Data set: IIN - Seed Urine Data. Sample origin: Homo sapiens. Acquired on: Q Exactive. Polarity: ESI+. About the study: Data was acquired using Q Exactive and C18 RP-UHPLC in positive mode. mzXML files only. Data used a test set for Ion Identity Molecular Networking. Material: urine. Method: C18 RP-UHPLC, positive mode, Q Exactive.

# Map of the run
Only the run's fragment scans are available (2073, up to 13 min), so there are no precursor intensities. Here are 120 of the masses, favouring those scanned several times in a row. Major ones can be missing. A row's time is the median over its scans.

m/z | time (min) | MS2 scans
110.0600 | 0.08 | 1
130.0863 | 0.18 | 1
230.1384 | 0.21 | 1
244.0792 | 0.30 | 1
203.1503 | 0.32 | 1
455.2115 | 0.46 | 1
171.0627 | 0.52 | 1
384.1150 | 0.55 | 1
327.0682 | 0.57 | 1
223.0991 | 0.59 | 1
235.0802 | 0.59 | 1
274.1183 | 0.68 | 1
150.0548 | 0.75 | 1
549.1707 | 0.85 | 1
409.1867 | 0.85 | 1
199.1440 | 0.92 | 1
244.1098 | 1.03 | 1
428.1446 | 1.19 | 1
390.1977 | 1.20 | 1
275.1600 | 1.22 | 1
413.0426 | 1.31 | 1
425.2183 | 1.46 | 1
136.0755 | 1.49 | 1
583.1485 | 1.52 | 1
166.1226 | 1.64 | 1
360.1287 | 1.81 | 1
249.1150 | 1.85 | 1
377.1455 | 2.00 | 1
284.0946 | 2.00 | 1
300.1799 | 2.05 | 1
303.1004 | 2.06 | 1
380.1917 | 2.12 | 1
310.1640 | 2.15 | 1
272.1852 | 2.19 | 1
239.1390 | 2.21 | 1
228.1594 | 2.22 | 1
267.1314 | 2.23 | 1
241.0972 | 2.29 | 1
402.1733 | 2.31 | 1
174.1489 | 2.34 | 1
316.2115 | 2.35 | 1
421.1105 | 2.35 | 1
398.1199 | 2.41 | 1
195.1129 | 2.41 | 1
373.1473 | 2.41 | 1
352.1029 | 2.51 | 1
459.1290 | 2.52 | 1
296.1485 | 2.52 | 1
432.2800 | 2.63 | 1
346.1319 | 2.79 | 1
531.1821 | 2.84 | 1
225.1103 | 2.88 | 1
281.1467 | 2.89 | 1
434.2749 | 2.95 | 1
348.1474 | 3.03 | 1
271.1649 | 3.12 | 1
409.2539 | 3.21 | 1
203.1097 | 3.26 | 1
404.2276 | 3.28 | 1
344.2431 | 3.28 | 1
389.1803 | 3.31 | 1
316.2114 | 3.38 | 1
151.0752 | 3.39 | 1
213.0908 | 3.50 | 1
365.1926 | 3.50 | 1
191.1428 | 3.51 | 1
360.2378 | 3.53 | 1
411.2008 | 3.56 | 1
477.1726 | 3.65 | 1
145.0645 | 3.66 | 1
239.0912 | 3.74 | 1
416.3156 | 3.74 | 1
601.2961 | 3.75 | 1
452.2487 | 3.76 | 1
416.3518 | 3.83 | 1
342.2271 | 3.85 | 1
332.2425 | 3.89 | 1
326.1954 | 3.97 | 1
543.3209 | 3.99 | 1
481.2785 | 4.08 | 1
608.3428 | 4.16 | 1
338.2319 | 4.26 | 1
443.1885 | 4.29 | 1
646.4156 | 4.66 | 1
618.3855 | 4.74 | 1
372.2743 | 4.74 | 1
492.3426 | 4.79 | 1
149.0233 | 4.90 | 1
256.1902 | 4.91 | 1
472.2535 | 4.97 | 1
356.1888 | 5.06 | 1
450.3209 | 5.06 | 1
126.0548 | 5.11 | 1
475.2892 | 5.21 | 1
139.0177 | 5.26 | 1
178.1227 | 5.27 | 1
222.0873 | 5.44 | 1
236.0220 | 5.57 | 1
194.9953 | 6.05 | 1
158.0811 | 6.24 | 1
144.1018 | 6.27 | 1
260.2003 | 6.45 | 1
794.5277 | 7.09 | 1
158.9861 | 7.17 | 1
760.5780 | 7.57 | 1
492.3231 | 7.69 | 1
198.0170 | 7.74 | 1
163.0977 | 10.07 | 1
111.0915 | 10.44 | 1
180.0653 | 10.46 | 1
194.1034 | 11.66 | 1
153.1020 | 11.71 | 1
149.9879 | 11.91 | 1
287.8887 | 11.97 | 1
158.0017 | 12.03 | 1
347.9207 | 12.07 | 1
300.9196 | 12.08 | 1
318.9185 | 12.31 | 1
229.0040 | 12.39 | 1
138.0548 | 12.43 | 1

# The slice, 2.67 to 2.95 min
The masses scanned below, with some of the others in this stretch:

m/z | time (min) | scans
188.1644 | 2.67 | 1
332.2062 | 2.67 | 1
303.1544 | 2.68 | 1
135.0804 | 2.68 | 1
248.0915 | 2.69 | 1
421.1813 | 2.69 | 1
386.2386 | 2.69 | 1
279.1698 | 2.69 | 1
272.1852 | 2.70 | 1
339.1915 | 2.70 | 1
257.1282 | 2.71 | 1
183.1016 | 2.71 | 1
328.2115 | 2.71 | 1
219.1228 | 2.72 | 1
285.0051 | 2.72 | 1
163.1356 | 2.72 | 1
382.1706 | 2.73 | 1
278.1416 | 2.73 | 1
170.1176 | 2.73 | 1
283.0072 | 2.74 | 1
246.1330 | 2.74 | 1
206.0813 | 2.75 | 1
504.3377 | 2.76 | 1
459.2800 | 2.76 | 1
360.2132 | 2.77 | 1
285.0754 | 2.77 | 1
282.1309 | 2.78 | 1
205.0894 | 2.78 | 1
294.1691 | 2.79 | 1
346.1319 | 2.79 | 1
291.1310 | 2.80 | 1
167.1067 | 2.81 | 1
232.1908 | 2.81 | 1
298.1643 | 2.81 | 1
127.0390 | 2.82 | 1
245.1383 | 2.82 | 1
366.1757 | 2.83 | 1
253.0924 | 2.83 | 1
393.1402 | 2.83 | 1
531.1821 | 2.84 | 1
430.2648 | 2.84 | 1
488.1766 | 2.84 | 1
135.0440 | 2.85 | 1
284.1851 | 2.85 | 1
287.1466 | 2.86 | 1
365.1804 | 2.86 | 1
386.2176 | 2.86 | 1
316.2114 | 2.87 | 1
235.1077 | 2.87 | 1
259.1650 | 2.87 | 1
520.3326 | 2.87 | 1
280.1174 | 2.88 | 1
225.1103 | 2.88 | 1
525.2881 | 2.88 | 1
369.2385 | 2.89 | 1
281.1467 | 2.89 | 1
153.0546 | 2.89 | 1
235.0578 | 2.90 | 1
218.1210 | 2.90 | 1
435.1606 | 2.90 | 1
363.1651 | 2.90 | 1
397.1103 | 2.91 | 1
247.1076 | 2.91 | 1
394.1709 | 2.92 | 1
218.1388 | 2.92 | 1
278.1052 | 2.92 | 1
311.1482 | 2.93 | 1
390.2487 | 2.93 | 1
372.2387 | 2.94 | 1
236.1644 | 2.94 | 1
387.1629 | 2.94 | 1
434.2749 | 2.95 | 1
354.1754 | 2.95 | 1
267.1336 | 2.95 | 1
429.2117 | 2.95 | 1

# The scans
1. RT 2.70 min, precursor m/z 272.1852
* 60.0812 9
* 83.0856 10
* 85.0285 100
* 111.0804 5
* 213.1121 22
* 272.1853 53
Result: acylcarnitine; CAR 7:1; C14H25NO4; [M+H]+. The chain is known only by its carbons and double bonds.
Fragment ions:
60.0812 = C3H10N+
83.0856 = C6H11+ (C8H15NO4 lost)
85.0285 = C4H5O2+ (C10H21NO2 lost)
111.0804 = C7H11O+ (C7H15NO3 lost)
213.1121 = C11H17O4+ (C3H9N lost)
272.1853 = precursor

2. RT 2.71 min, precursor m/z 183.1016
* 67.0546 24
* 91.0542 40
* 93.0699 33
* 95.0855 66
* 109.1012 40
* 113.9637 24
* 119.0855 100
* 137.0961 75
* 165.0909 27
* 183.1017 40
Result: Composition C10H15O3+; not identified further.
Fragment ions:
67.0546 = C5H7+ (C5H8O3 lost)
91.0542 = C7H7+ (C3H8O3 lost)
93.0699 = C7H9+ (C3H6O3 lost)
95.0855 = C7H11+ (C3H4O3 lost)
109.1012 = C8H13+ (C2H2O3 lost)
119.0855 = C9H11+ (CH2O2 + H2O lost)
137.0961 = C9H13O+ (CH2O2 lost)
165.0909 = C10H13O2+ (H2O lost)
183.1017 = precursor

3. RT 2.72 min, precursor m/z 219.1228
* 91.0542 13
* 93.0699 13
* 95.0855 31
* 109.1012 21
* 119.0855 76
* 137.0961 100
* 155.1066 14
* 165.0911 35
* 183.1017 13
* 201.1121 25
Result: Tentatively 4-hydroxydecanedioic acid, O=C(O)CCCCCC(O)CCC(=O)O or a related isomer (C10H18O5, [M+H]+).
Fragment ions:
91.0542 = C7H7+
93.0699 = C7H9+
95.0855 = C7H11+ (C3H8O5 lost)
109.1012 = C8H13+ (C2H6O5 lost)
119.0855 = C9H11+
137.0961 = C9H13O+
155.1066 = C9H15O2+ (CH2O2 + H2O lost)
165.0911 = C10H13O2+ (3 H2O lost)
183.1017 = C10H15O3+ (2 H2O lost)
201.1121 = C10H17O4+ (H2O lost)

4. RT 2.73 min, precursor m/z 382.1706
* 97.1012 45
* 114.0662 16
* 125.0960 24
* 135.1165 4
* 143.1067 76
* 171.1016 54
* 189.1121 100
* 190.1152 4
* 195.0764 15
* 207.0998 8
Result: Ion C15H28NO10+, likely [M+NH4]+ of C15H24O10; structure open.
Fragment ions:
97.1012 = C7H13+
125.0960 = C8H13O+
135.1165 = C10H15+
143.1067 = C8H15O2+
171.1016 = C9H15O3+
189.1121 = C9H17O4+ (C6H11NO6 lost)

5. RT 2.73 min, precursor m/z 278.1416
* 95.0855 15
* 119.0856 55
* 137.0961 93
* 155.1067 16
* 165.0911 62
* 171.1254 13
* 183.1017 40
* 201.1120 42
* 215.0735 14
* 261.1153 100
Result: Composition C12H24NO4S+; not identified further.
Fragment ions:
95.0855 = C7H11+ (C5H13NO4S lost)
119.0856 = C9H11+
137.0961 = C9H13O+
155.1067 = C9H15O2+ (C3H9NO2S lost)
165.0911 = C10H13O2+
183.1017 = C10H15O3+
201.1120 = C10H17O4+ (C2H7NS lost)
215.0735 = C10H15O3S+
261.1153 = C12H21O4S+ (NH3 lost)

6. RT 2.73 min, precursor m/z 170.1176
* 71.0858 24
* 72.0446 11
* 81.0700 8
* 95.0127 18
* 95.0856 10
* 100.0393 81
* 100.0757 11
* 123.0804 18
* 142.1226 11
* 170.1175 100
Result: Composition C9H16NO2+; not identified further.
Fragment ions:
71.0858 = C5H11+ (C4H5NO2 lost)
72.0446 = C3H6NO+ (C6H10O lost)
81.0700 = C6H9+ (C3H7NO2 lost)
95.0856 = C7H11+ (C2H5NO2 lost)
100.0393 = C4H6NO2+ (C5H10 lost)
100.0757 = C5H10NO+ (C4H6O lost)
123.0804 = C8H11O+ (CH5NO lost)
142.1226 = C8H16NO+ (CO lost)
170.1175 = precursor

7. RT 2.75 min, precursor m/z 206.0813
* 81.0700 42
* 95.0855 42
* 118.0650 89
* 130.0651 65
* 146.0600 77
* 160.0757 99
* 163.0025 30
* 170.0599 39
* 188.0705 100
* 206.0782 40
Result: Level 3: C11H11NO3 | [M+H]+ | Indolelactic acid or isomer | O=C(O)C(O)Cc1c[nH]c2ccccc12.
Fragment ions:
118.0650 = C8H8N+ (C3H4O3 lost)
130.0651 = C9H8N+ (C2H4O3 lost)
146.0600 = C9H8NO+ (C2H4O2 lost)
160.0757 = C10H10NO+ (CH2O2 lost)
170.0599 = C11H8NO+ (2 H2O lost)
188.0705 = C11H10NO2+ (H2O lost)

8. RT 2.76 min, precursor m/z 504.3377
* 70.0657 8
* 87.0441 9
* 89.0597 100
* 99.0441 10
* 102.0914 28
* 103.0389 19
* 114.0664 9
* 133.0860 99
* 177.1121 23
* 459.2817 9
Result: Composition C22H50NO11+; not identified further. Likely class: Organooxygen compounds.
Fragment ions:
87.0441 = C4H7O2+
89.0597 = C4H9O2+
99.0441 = C5H7O2+
103.0389 = C4H7O3+
133.0860 = C6H13O3+
177.1121 = C8H17O4+
459.2817 = C20H43O11+ (C2H7N lost)

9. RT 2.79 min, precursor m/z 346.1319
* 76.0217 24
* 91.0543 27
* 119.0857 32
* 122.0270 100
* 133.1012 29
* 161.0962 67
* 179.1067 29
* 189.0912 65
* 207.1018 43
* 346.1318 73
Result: Ion C15H24NO6S+, likely [M+H]+ of C15H23NO6S; structure open.
Fragment ions:
76.0217 = C2H6NS+
91.0543 = C7H7+
119.0857 = C9H11+
122.0270 = C3H8NO2S+
133.1012 = C10H13+
161.0962 = C11H13O+ (C4H11NO5S lost)
179.1067 = C11H15O2+ (C4H9NO4S lost)
189.0912 = C12H13O2+
207.1018 = C12H15O3+ (C3H9NO3S lost)
346.1318 = precursor

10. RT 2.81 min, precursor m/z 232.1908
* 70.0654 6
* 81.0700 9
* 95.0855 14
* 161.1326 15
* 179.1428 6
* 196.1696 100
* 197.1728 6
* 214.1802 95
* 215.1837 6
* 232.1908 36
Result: Ion C12H26NO3+, likely [M+H]+ of C12H25NO3; structure open.
Fragment ions:
70.0654 = C4H8N+ (C8H18O3 lost)
81.0700 = C6H9+
95.0855 = C7H11+
161.1326 = C12H17+
179.1428 = C12H19O+ (2 H2O + NH3 lost)
196.1696 = C12H22NO+ (2 H2O lost)
214.1802 = C12H24NO2+ (H2O lost)
232.1908 = precursor

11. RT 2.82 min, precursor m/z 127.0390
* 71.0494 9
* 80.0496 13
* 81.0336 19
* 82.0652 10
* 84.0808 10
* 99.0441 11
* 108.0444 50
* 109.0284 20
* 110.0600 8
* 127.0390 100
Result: Neutral losses: H2O to 109.0284, CO to 99.0441, CH2O2 to 81.0336. Low-mass fragments fit 109.0284 C6H5O2+, 99.0441 C5H7O2+, 81.0336 C5H5O+, 71.0494 C4H7O+.

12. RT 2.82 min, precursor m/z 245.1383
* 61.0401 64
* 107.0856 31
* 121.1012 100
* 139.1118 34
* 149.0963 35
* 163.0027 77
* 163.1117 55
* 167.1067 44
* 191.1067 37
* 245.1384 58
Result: Composition C12H21O5+; not identified further.
Fragment ions:
107.0856 = C8H11+ (C4H10O5 lost)
121.1012 = C9H13+ (C3H8O5 lost)
139.1118 = C9H15O+ (C3H6O4 lost)
149.0963 = C10H13O+
163.1117 = C11H15O+
167.1067 = C10H15O2+ (C2H6O3 lost)
191.1067 = C12H15O2+ (3 H2O lost)
245.1384 = precursor

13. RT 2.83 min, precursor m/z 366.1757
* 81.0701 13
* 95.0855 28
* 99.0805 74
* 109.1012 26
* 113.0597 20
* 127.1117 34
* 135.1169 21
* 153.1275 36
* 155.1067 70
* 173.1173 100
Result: Ion C15H28NO9+, likely [M+NH4]+ of C15H24O9; structure open.
Fragment ions:
81.0701 = C6H9+
95.0855 = C7H11+
99.0805 = C6H11O+
109.1012 = C8H13+
113.0597 = C6H9O2+
127.1117 = C8H15O+
135.1169 = C10H15+
153.1275 = C10H17O+
155.1067 = C9H15O2+
173.1173 = C9H17O3+ (C6H11NO6 lost)

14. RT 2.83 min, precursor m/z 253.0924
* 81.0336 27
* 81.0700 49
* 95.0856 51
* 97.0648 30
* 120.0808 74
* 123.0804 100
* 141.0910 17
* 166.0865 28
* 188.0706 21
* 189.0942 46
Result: Candidate ion formulas, none certain: C10H13N4O4+ 0.32.

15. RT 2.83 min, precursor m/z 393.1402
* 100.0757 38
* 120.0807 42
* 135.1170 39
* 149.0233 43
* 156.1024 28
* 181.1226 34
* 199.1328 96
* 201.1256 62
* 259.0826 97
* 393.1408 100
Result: Low-mass fragments fit 156.1024 C8H14NO2+, 135.1170 C10H15+, 120.0807 C8H10N+, 100.0757 C5H10NO+. Commonly read as 120.0807 (phenylalanine immonium), though other structures fit. Candidate ion formulas, none certain: C17H21N4O7+ 0.50.

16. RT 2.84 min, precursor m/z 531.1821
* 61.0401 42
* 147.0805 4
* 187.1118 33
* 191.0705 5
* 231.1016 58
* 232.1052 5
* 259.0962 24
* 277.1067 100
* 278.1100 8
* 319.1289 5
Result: Candidate ion formulas, none certain: C22H31N2O13+ 0.48.

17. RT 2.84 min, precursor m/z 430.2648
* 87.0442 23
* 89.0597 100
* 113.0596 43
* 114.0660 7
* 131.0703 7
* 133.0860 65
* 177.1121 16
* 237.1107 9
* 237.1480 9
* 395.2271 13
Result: Ion C18H40NO10+, likely [M+NH4]+ of C18H36O10; structure open.
Possible structures for C18H36O10 [M+NH4]+ (probability):
O=C(O)CCCOCCOCCOCCOCCOCCOCCOCCO (in silico) (8%)
COC(=O)CCOCCOCCOCCOCCOCCOCCOCCO (8%)
O=CCOCCOCCOCCOCCOCCOCCOCCOCCO (in silico) (4%)
none of these (80%)
Fragment ions:
87.0442 = C4H7O2+
89.0597 = C4H9O2+
113.0596 = C6H9O2+
131.0703 = C6H11O3+
133.0860 = C6H13O3+
177.1121 = C8H17O4+
395.2271 = C18H35O9+ (H2O + NH3 lost)

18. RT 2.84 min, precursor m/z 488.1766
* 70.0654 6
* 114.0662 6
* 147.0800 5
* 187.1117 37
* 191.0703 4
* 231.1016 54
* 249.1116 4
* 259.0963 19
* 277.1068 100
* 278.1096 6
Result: Ion C21H30NO12+, likely [M+NH4]+ of C21H26O12; structure open.
Fragment ions:
147.0800 = C10H11O+
187.1117 = C13H15O+
231.1016 = C14H15O3+
259.0963 = C15H15O4+
277.1068 = C15H17O5+

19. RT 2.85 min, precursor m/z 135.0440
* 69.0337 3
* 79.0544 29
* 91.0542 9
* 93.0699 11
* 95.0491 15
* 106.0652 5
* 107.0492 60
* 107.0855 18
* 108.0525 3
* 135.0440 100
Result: Composition C8H7O2+; not identified further.
Fragment ions:
69.0337 = C4H5O+ (C4H2O lost)
79.0544 = C6H7+ (C2O2 lost)
91.0542 = C7H7+ (CO2 lost)
107.0492 = C7H7O+ (CO lost)
135.0440 = precursor

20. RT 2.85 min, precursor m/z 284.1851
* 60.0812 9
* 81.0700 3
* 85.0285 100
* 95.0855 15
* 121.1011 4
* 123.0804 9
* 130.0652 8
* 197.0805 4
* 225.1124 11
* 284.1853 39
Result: Fragments are those of a acylcarnitine. Mass fits CAR 8:2, C15H25NO4, as [M+H]+.
Fragment ions:
60.0812 = C3H10N+
85.0285 = C4H5O2+ (C11H21NO2 lost)
95.0855 = C7H11+ (C8H15NO4 lost)
121.1011 = C9H13+ (C6H13NO4 lost)
123.0804 = C8H11O+ (C7H15NO3 lost)
130.0652 = C9H8N+
225.1124 = C12H17O4+ (C3H9N lost)
284.1853 = precursor

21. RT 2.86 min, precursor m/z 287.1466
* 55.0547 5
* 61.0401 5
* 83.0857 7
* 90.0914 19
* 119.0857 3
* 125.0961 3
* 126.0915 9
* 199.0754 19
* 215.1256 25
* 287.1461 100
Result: Low-mass fragments fit 126.0915 C7H12NO+, 125.0961 C8H13O+, 119.0857 C9H11+, 90.0914 C4H12NO+, 83.0857 C6H11+, 55.0547 C4H7+.

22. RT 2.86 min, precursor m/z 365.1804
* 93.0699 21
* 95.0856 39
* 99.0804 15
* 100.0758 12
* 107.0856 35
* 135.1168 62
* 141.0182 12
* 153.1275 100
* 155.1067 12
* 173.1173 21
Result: Ion C16H29O9+, likely [M+H]+ of C16H28O9; structure open.
Fragment ions:
93.0699 = C7H9+
95.0856 = C7H11+
99.0804 = C6H11O+
107.0856 = C8H11+
135.1168 = C10H15+
141.0182 = C6H5O4+
153.1275 = C10H17O+
155.1067 = C9H15O2+
173.1173 = C9H17O3+ (C7H12O6 lost)

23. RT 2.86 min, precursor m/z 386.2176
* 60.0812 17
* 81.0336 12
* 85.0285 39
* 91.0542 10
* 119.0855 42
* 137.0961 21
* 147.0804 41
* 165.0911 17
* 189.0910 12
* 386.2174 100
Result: Ion C19H32NO7+, likely [M+H]+ of C19H31NO7; structure open. Likely class: Fatty Acyls.
Fragment ions:
60.0812 = C3H10N+
81.0336 = C5H5O+
85.0285 = C4H5O2+
91.0542 = C7H7+
119.0855 = C9H11+
137.0961 = C9H13O+
147.0804 = C10H11O+
165.0911 = C10H13O2+
189.0910 = C12H13O2+
386.2174 = precursor

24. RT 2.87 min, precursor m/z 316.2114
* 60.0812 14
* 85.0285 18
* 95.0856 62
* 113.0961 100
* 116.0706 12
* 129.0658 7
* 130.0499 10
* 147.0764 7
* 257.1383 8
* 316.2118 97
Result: Ion C16H30NO5+, likely [M+H]+ of C16H29NO5; structure open.
Fragment ions:
60.0812 = C3H10N+
85.0285 = C4H5O2+
95.0856 = C7H11+
113.0961 = C7H13O+
116.0706 = C5H10NO2+
130.0499 = C5H8NO3+ (C11H22O2 lost)
257.1383 = C13H21O5+ (C3H9N lost)
316.2118 = precursor

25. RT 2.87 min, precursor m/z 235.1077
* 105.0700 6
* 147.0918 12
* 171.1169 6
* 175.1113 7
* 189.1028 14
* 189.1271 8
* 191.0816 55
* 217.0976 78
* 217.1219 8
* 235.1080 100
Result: Ion C12H15N2O3+, likely [M+H]+ of C12H14N2O3; structure open.
Possible structures for C12H14N2O3 [M+H]+ (probability):
4-(2-hydroxyethyl)-6,7-dimethyl-1H-quinoxaline-2,3-dione, Cc1cc2[nH]c(=O)c(=O)n(CCO)c2cc1C (29%)
none of these (71%)
Fragment ions:
105.0700 = C8H9+ (C4H6N2O3 lost)
147.0918 = C9H11N2+ (C3H4O3 lost)
189.1028 = C11H13N2O+ (CH2O2 lost)
191.0816 = C10H11N2O2+ (C2H4O lost)
217.0976 = C12H13N2O2+ (H2O lost)
235.1080 = precursor

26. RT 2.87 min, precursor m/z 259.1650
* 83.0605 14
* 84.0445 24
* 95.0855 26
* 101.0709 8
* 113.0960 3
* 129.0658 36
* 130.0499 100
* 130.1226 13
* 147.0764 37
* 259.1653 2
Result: Tentatively 4-methylhexanoylglutamine, CCC(C)CCC(=O)NC(CCC(N)=O)C(=O)O or a related isomer (C12H22N2O4, [M+H]+). Likely class: Carboxylic acids and derivatives.
Fragment ions:
83.0605 = C4H7N2+ (C8H16O4 lost)
84.0445 = C4H6NO+ (C8H17NO3 lost)
95.0855 = C7H11+ (C5H12N2O4 lost)
101.0709 = C4H9N2O+ (C8H14O3 lost)
129.0658 = C5H9N2O2+ (C7H14O2 lost)
130.0499 = C5H8NO3+ (C7H15NO lost)
130.1226 = C7H16NO+ (C5H7NO3 lost)
147.0764 = C5H11N2O3+ (C7H12O lost)
259.1653 = precursor

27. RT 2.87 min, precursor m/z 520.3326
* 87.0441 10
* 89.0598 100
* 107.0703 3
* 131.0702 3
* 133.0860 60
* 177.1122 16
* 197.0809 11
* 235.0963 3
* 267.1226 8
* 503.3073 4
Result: C22H46O12, seen as [M+NH4]+. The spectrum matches undecaethylene glycol, OCCOCCOCCOCCOCCOCCOCCOCCOCCOCCOCCO (MSI level 2). Regioisomers cannot be ruled out by MS2. Class: Organic oxygen compounds > Organooxygen compounds.
Fragment ions:
87.0441 = C4H7O2+
89.0598 = C4H9O2+ (piece *CCOCCO)
131.0702 = C6H11O3+
133.0860 = C6H13O3+ (piece *CCOCCOCCO)
177.1122 = C8H17O4+ (piece *CCOCCOCCOCCO)
503.3073 = C22H47O12+ (NH3 lost)

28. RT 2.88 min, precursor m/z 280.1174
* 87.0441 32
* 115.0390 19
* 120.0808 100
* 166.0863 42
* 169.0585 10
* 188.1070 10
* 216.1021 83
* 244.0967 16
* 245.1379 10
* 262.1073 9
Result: Tentatively 5-[[(1S)-1-carboxy-2-phenylethyl]amino]-5-oxopentanoic acid, O=C(O)CCCC(=O)NC(Cc1ccccc1)C(=O)O (C14H17NO5, [M+H]+). Likely class: Carboxylic acids and derivatives.
Possible structures for C14H17NO5 [M+H]+ (probability):
5-[[(1S)-1-carboxy-2-phenylethyl]amino]-5-oxopentanoic acid, O=C(O)CCCC(=O)NC(Cc1ccccc1)C(=O)O (60%)
none of these (40%)
Fragment ions:
87.0441 = C4H7O2+ (C10H11NO3 lost)
115.0390 = C5H7O3+ (C9H11NO2 lost)
120.0808 = C8H10N+ (C6H8O5 lost)
166.0863 = C9H12NO2+ (C5H6O3 lost)
188.1070 = C12H14NO+ (C2H4O4 lost)
216.1021 = C13H14NO2+ (CH2O2 + H2O lost)
244.0967 = C14H14NO3+ (2 H2O lost)
262.1073 = C14H16NO4+ (H2O lost)

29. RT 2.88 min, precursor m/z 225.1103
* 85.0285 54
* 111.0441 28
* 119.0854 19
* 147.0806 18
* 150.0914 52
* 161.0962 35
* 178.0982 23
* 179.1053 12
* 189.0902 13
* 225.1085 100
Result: Ion C10H18NaO4+, likely [M+Na]+ of C10H18O4; structure open. This ion alone may not settle the call.
Fragment ions:
85.0285 = C4H5O2+ (C6H13NaO2 lost)
111.0441 = C6H7O2+
119.0854 = C9H11+
147.0806 = C10H11O+
225.1085 = precursor

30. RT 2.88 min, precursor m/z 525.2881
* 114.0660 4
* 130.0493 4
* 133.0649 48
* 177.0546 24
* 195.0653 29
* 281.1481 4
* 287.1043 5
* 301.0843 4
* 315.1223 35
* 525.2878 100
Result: Comes out with scan 27, and the two masses fit one molecule, C22H46O12, as [M+NH4]+ there and [M+Na]+ here. [M+Na]+ of C22H46O12, probably undecaethylene glycol, OCCOCCOCCOCCOCCOCCOCCOCCOCCOCCOCCO. This ion alone may not settle the call.
Fragment ions:
133.0649 = C9H9O+
177.0546 = C10H9O3+
195.0653 = C10H11O4+
525.2878 = precursor

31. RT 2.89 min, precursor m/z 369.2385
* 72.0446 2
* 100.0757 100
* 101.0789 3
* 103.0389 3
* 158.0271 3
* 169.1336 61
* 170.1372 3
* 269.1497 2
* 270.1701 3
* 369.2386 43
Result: Best ion formula, uncertain: C19H33N2O5+.
Fragment ions:
100.0757 = C5H10NO+
169.1336 = C9H17N2O+
369.2386 = precursor

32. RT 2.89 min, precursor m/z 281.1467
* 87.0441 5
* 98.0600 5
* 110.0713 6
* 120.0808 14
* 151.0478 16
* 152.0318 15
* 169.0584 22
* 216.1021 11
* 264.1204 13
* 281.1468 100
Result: Comes out with scan 26, and together they fit one molecule, C12H22N2O4, as [M+H]+ there and [M+Na]+ here. [M+Na]+ of C12H22N2O4; probably Gln-C7:0, CCCCCCC(=O)NC(CCC(N)=O)C(=O)O or a near isomer. Likely class: Carboxylic acids and derivatives.
Fragment ions:
87.0441 = C4H7O2+ (C8H15N2NaO2 lost)
98.0600 = C5H8NO+ (C7H14NNaO3 lost)
120.0808 = C8H10N+
151.0478 = C5H8N2NaO2+ (C7H14O2 lost)
152.0318 = C5H7NNaO3+ (C7H15NO lost)
169.0584 = C5H10N2NaO3+ (C7H12O lost)
264.1204 = C12H19NNaO4+ (NH3 lost)
281.1468 = precursor

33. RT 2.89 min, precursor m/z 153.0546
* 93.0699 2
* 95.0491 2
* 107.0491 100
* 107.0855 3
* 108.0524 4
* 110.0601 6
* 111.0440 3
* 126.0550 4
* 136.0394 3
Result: Ion C8H9O3+, likely [M+H]+ of C8H8O3; structure open.
Possible structures for C8H8O3 [M+H]+ (probability):
4-hydroxyphenylacetic acid, O=C(O)Cc1ccc(O)cc1 (23%)
3-Hydroxyphenylacetic acid, O=C(O)Cc1cccc(O)c1 (7%)
2,4'-dihydroxyacetophenone, O=C(CO)c1ccc(O)cc1 (4%)
none of these (66%)
Fragment ions:
107.0491 = C7H7O+ (CH2O2 lost)

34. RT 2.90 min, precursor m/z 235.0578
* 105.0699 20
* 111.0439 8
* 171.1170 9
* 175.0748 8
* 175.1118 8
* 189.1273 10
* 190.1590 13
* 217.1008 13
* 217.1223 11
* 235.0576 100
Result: Best ion formula, uncertain: C10H12NaO5+. This scan alone may not settle the call.

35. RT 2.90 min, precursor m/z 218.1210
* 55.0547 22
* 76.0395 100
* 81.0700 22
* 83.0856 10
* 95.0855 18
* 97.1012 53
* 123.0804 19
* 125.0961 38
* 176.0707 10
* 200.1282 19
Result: Best ion formula, uncertain: C10H20NO2S+. This scan alone may not settle the call.
Fragment ions:
55.0547 = C4H7+ (C6H13NO2S lost)
76.0395 = C2H6NO2+ (C8H14S lost)
81.0700 = C6H9+ (C4H11NO2S lost)
83.0856 = C6H11+ (C4H9NO2S lost)
95.0855 = C7H11+ (C3H9NO2S lost)
97.1012 = C7H13+ (C3H7NO2S lost)
123.0804 = C8H11O+
125.0961 = C8H13O+ (C2H7NOS lost)

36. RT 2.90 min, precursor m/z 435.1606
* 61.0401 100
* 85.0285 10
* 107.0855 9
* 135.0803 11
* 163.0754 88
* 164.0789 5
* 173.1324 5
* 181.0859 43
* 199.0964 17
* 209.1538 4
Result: Candidate ion formulas, none certain: C17H27N2O11+ 0.81. If right, neutral C17H26N2O11, [M+H]+. If C17H27N2O11+: assigned ions: 199.0964 C10H15O4+, 181.0859 C10H13O3+, 173.1324 C13H17+, 163.0754 C10H11O2+, 135.0803 C9H11O+, 107.0855 C8H11+, 85.0285 C4H5O2+.

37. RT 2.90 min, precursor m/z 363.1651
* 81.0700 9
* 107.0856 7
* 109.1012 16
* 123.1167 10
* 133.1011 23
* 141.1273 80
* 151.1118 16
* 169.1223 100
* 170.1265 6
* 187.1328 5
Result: Ion C16H27O9+, likely [M+H]+ of C16H26O9; structure open.
Fragment ions:
81.0700 = C6H9+
107.0856 = C8H11+
109.1012 = C8H13+
123.1167 = C9H15+
133.1011 = C10H13+
141.1273 = C9H17O+
151.1118 = C10H15O+
169.1223 = C10H17O2+ (C6H10O7 lost)
187.1328 = C10H19O3+ (C6H8O6 lost)

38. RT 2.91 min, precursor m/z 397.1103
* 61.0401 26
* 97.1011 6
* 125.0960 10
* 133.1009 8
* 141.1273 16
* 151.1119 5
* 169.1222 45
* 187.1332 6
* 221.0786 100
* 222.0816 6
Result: Ion C16H22NaO10+, likely [M+Na]+ of C16H22O10; structure open.
Fragment ions:
97.1011 = C7H13+
125.0960 = C8H13O+
133.1009 = C10H13+
141.1273 = C9H17O+
151.1119 = C10H15O+
169.1222 = C10H17O2+
187.1332 = C10H19O3+
221.0786 = C10H14NaO4+ (C6H8O6 lost)

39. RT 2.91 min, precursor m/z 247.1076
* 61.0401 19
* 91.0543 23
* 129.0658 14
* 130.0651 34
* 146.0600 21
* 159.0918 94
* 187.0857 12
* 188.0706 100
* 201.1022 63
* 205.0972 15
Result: Formula C13H14N2O3, ion [M+H]+. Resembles N-Acetyltryptophan (CC(O)=NC(Cc1c[nH]c2ccccc12)C(=O)O) but not peak for peak; possibly an isomer. Belongs to Organic acids and derivatives > Carboxylic acids and derivatives.
Fragment ions:
130.0651 = C9H8N+ (C4H7NO3 lost)
146.0600 = C9H8NO+ (C4H7NO2 lost)
159.0918 = C10H11N2+ (C3H4O3 lost)
187.0857 = C11H11N2O+ (C2H4O2 lost)
188.0706 = C11H10NO2+ (C2H5NO lost)
201.1022 = C12H13N2O+ (CH2O2 lost)
205.0972 = C11H13N2O2+ (C2H2O lost)

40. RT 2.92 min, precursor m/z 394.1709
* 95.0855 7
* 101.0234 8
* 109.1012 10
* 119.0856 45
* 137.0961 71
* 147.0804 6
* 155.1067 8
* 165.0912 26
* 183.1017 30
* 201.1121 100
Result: Ion C16H28NO10+, likely [M+NH4]+ of C16H24O10; structure open.
Fragment ions:
95.0855 = C7H11+
101.0234 = C4H5O3+
109.1012 = C8H13+
119.0856 = C9H11+
137.0961 = C9H13O+
147.0804 = C10H11O+
155.1067 = C9H15O2+
165.0912 = C10H13O2+
183.1017 = C10H15O3+
201.1121 = C10H17O4+ (C6H11NO6 lost)

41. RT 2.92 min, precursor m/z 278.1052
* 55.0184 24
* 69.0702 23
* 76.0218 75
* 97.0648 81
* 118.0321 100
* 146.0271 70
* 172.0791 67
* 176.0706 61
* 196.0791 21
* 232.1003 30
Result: Ion C11H20NO5S+, likely [M+H]+ of C11H19NO5S; structure open.
Possible structures for C11H19NO5S [M+H]+ (probability):
6-(2-acetamido-2-carboxyethyl)sulfanylhexanoic acid, CC(=O)NC(CSCCCCCC(=O)O)C(=O)O (12%)
CCCC(CC(=O)O)SCC(NC(C)=O)C(=O)O (in silico) (12%)
none of these (76%)
Fragment ions:
55.0184 = C3H3O+
69.0702 = C5H9+
76.0218 = C2H6NS+
97.0648 = C6H9O+ (C5H11NO4S lost)
118.0321 = C4H8NOS+ (C7H12O4 lost)
146.0271 = C5H8NO2S+ (C6H12O3 lost)
172.0791 = C8H14NOS+ (C3H6O4 lost)
176.0706 = C10H10NO2+
196.0791 = C10H14NOS+
232.1003 = C10H18NO3S+ (CH2O2 lost)

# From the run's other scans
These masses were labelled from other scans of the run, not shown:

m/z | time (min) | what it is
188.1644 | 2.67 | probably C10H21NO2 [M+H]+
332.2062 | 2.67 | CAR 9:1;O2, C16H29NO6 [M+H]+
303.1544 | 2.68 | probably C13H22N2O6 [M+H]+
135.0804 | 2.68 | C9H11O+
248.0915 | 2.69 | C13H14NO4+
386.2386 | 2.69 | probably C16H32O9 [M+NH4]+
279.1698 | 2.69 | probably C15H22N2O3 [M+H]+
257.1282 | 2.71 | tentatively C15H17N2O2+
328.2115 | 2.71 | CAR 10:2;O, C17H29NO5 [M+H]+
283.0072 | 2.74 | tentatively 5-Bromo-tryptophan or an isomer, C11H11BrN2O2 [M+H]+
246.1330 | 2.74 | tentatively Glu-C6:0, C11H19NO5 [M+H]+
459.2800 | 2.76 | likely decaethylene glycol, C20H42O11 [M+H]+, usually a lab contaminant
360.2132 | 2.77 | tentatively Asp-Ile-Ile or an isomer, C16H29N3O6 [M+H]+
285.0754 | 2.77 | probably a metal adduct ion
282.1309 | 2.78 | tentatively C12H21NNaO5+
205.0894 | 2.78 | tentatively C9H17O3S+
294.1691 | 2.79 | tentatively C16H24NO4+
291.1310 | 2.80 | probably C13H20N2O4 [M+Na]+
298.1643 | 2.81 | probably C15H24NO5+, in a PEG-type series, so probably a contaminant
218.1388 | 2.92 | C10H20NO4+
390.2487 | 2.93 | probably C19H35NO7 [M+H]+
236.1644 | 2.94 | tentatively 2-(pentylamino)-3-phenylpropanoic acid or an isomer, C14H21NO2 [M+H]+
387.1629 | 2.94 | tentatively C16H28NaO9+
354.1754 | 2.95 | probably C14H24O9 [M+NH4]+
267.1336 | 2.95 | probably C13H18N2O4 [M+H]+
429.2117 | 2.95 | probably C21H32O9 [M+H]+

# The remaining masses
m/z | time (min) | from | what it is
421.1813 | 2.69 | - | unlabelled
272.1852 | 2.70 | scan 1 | CAR 7:1, C14H25NO4 [M+H]+
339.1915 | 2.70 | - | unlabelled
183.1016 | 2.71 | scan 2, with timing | probably [M+H-2H2O]+ of the molecule that gives 219.1228 (tentatively 4-hydroxydecanedioic acid or an isomer)
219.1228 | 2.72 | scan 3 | tentatively 4-hydroxydecanedioic acid or an isomer, C10H18O5 [M+H]+
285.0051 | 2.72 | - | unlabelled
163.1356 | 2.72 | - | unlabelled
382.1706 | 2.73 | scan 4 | probably C15H24O10 [M+NH4]+
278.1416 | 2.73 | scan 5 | C12H24NO4S+
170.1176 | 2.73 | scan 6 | C9H16NO2+
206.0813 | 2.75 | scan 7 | tentatively Indolelactic acid or an isomer, C11H11NO3 [M+H]+
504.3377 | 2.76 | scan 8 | C22H50NO11+
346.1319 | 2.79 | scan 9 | probably C15H23NO6S [M+H]+
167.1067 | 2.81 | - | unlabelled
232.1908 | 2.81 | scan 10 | probably C12H25NO3 [M+H]+
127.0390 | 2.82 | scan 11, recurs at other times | unlabelled (perhaps background, or a peak's tail)
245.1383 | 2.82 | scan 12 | C12H21O5+
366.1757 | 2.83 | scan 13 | probably C15H24O9 [M+NH4]+
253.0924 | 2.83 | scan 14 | unlabelled
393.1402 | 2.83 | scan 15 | unlabelled
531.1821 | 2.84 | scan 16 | unlabelled
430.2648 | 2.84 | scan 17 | probably C18H36O10 [M+NH4]+
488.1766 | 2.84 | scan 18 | probably C21H26O12 [M+NH4]+
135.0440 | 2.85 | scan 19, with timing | probably [M+H-H2O]+ of the molecule that gives 153.0546 (C8H8O3)
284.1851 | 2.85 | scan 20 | CAR 8:2, C15H25NO4 [M+H]+
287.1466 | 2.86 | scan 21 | unlabelled
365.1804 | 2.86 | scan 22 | probably C16H28O9 [M+H]+
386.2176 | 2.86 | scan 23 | probably C19H31NO7 [M+H]+, in a PEG-type series, so probably a contaminant
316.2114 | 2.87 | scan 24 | probably C16H29NO5 [M+H]+
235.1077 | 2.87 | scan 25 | probably C12H14N2O3 [M+H]+
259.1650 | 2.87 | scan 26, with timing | tentatively 4-methylhexanoylglutamine or an isomer, C12H22N2O4 [M+H]+, though it may just be [M+H]+ of the molecule that gives 281.1467 (likely Gln-C7:0 or an isomer)
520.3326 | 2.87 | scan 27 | putatively undecaethylene glycol, C22H46O12 [M+NH4]+, usually a lab contaminant
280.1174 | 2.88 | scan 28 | tentatively 5-[[(1S)-1-carboxy-2-phenylethyl]amino]-5-oxopentanoic acid, C14H17NO5 [M+H]+
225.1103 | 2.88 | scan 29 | probably C10H18O4 [M+Na]+
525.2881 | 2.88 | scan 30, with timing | probably [M+Na]+ of the molecule that gives 520.3326 (putatively undecaethylene glycol), usually a lab contaminant
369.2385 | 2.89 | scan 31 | tentatively C19H33N2O5+
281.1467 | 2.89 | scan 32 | likely Gln-C7:0 or an isomer, C12H22N2O4 [M+Na]+
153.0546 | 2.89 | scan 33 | probably C8H8O3 [M+H]+
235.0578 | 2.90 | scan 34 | tentatively C10H12NaO5+
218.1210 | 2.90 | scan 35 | tentatively C10H20NO2S+
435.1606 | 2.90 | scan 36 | unlabelled
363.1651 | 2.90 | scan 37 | probably C16H26O9 [M+H]+
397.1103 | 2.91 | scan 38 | probably C16H22O10 [M+Na]+
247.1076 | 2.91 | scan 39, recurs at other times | tentatively N-Acetyltryptophan or an isomer, C13H14N2O3 [M+H]+ (perhaps background, or a peak's tail)
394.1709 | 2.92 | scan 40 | probably C16H24O10 [M+NH4]+
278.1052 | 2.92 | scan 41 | probably C11H19NO5S [M+H]+
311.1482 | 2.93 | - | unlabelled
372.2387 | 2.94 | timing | probably [M+H-H2O]+ of the molecule that gives 390.2487 (C19H35NO7)
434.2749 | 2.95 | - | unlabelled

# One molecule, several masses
- At 2.72 min, 2 masses probably come from one molecule, tentatively 4-hydroxydecanedioic acid or an isomer (C10H18O5): 219.1228 [M+H]+ and 183.1016 [M+H-2H2O]+.
- At 2.87 min, 2 masses probably come from one molecule, putatively undecaethylene glycol (C22H46O12), usually a lab contaminant: 520.3326 [M+NH4]+ and 525.2881 [M+Na]+.
- At 2.89 min, 2 masses probably come from one molecule, C8H8O3: 153.0546 [M+H]+ and 135.0440 [M+H-H2O]+.
- At 2.93 min, 2 masses probably come from one molecule, C19H35NO7: 390.2487 [M+H]+ and 372.2387 [M+H-H2O]+.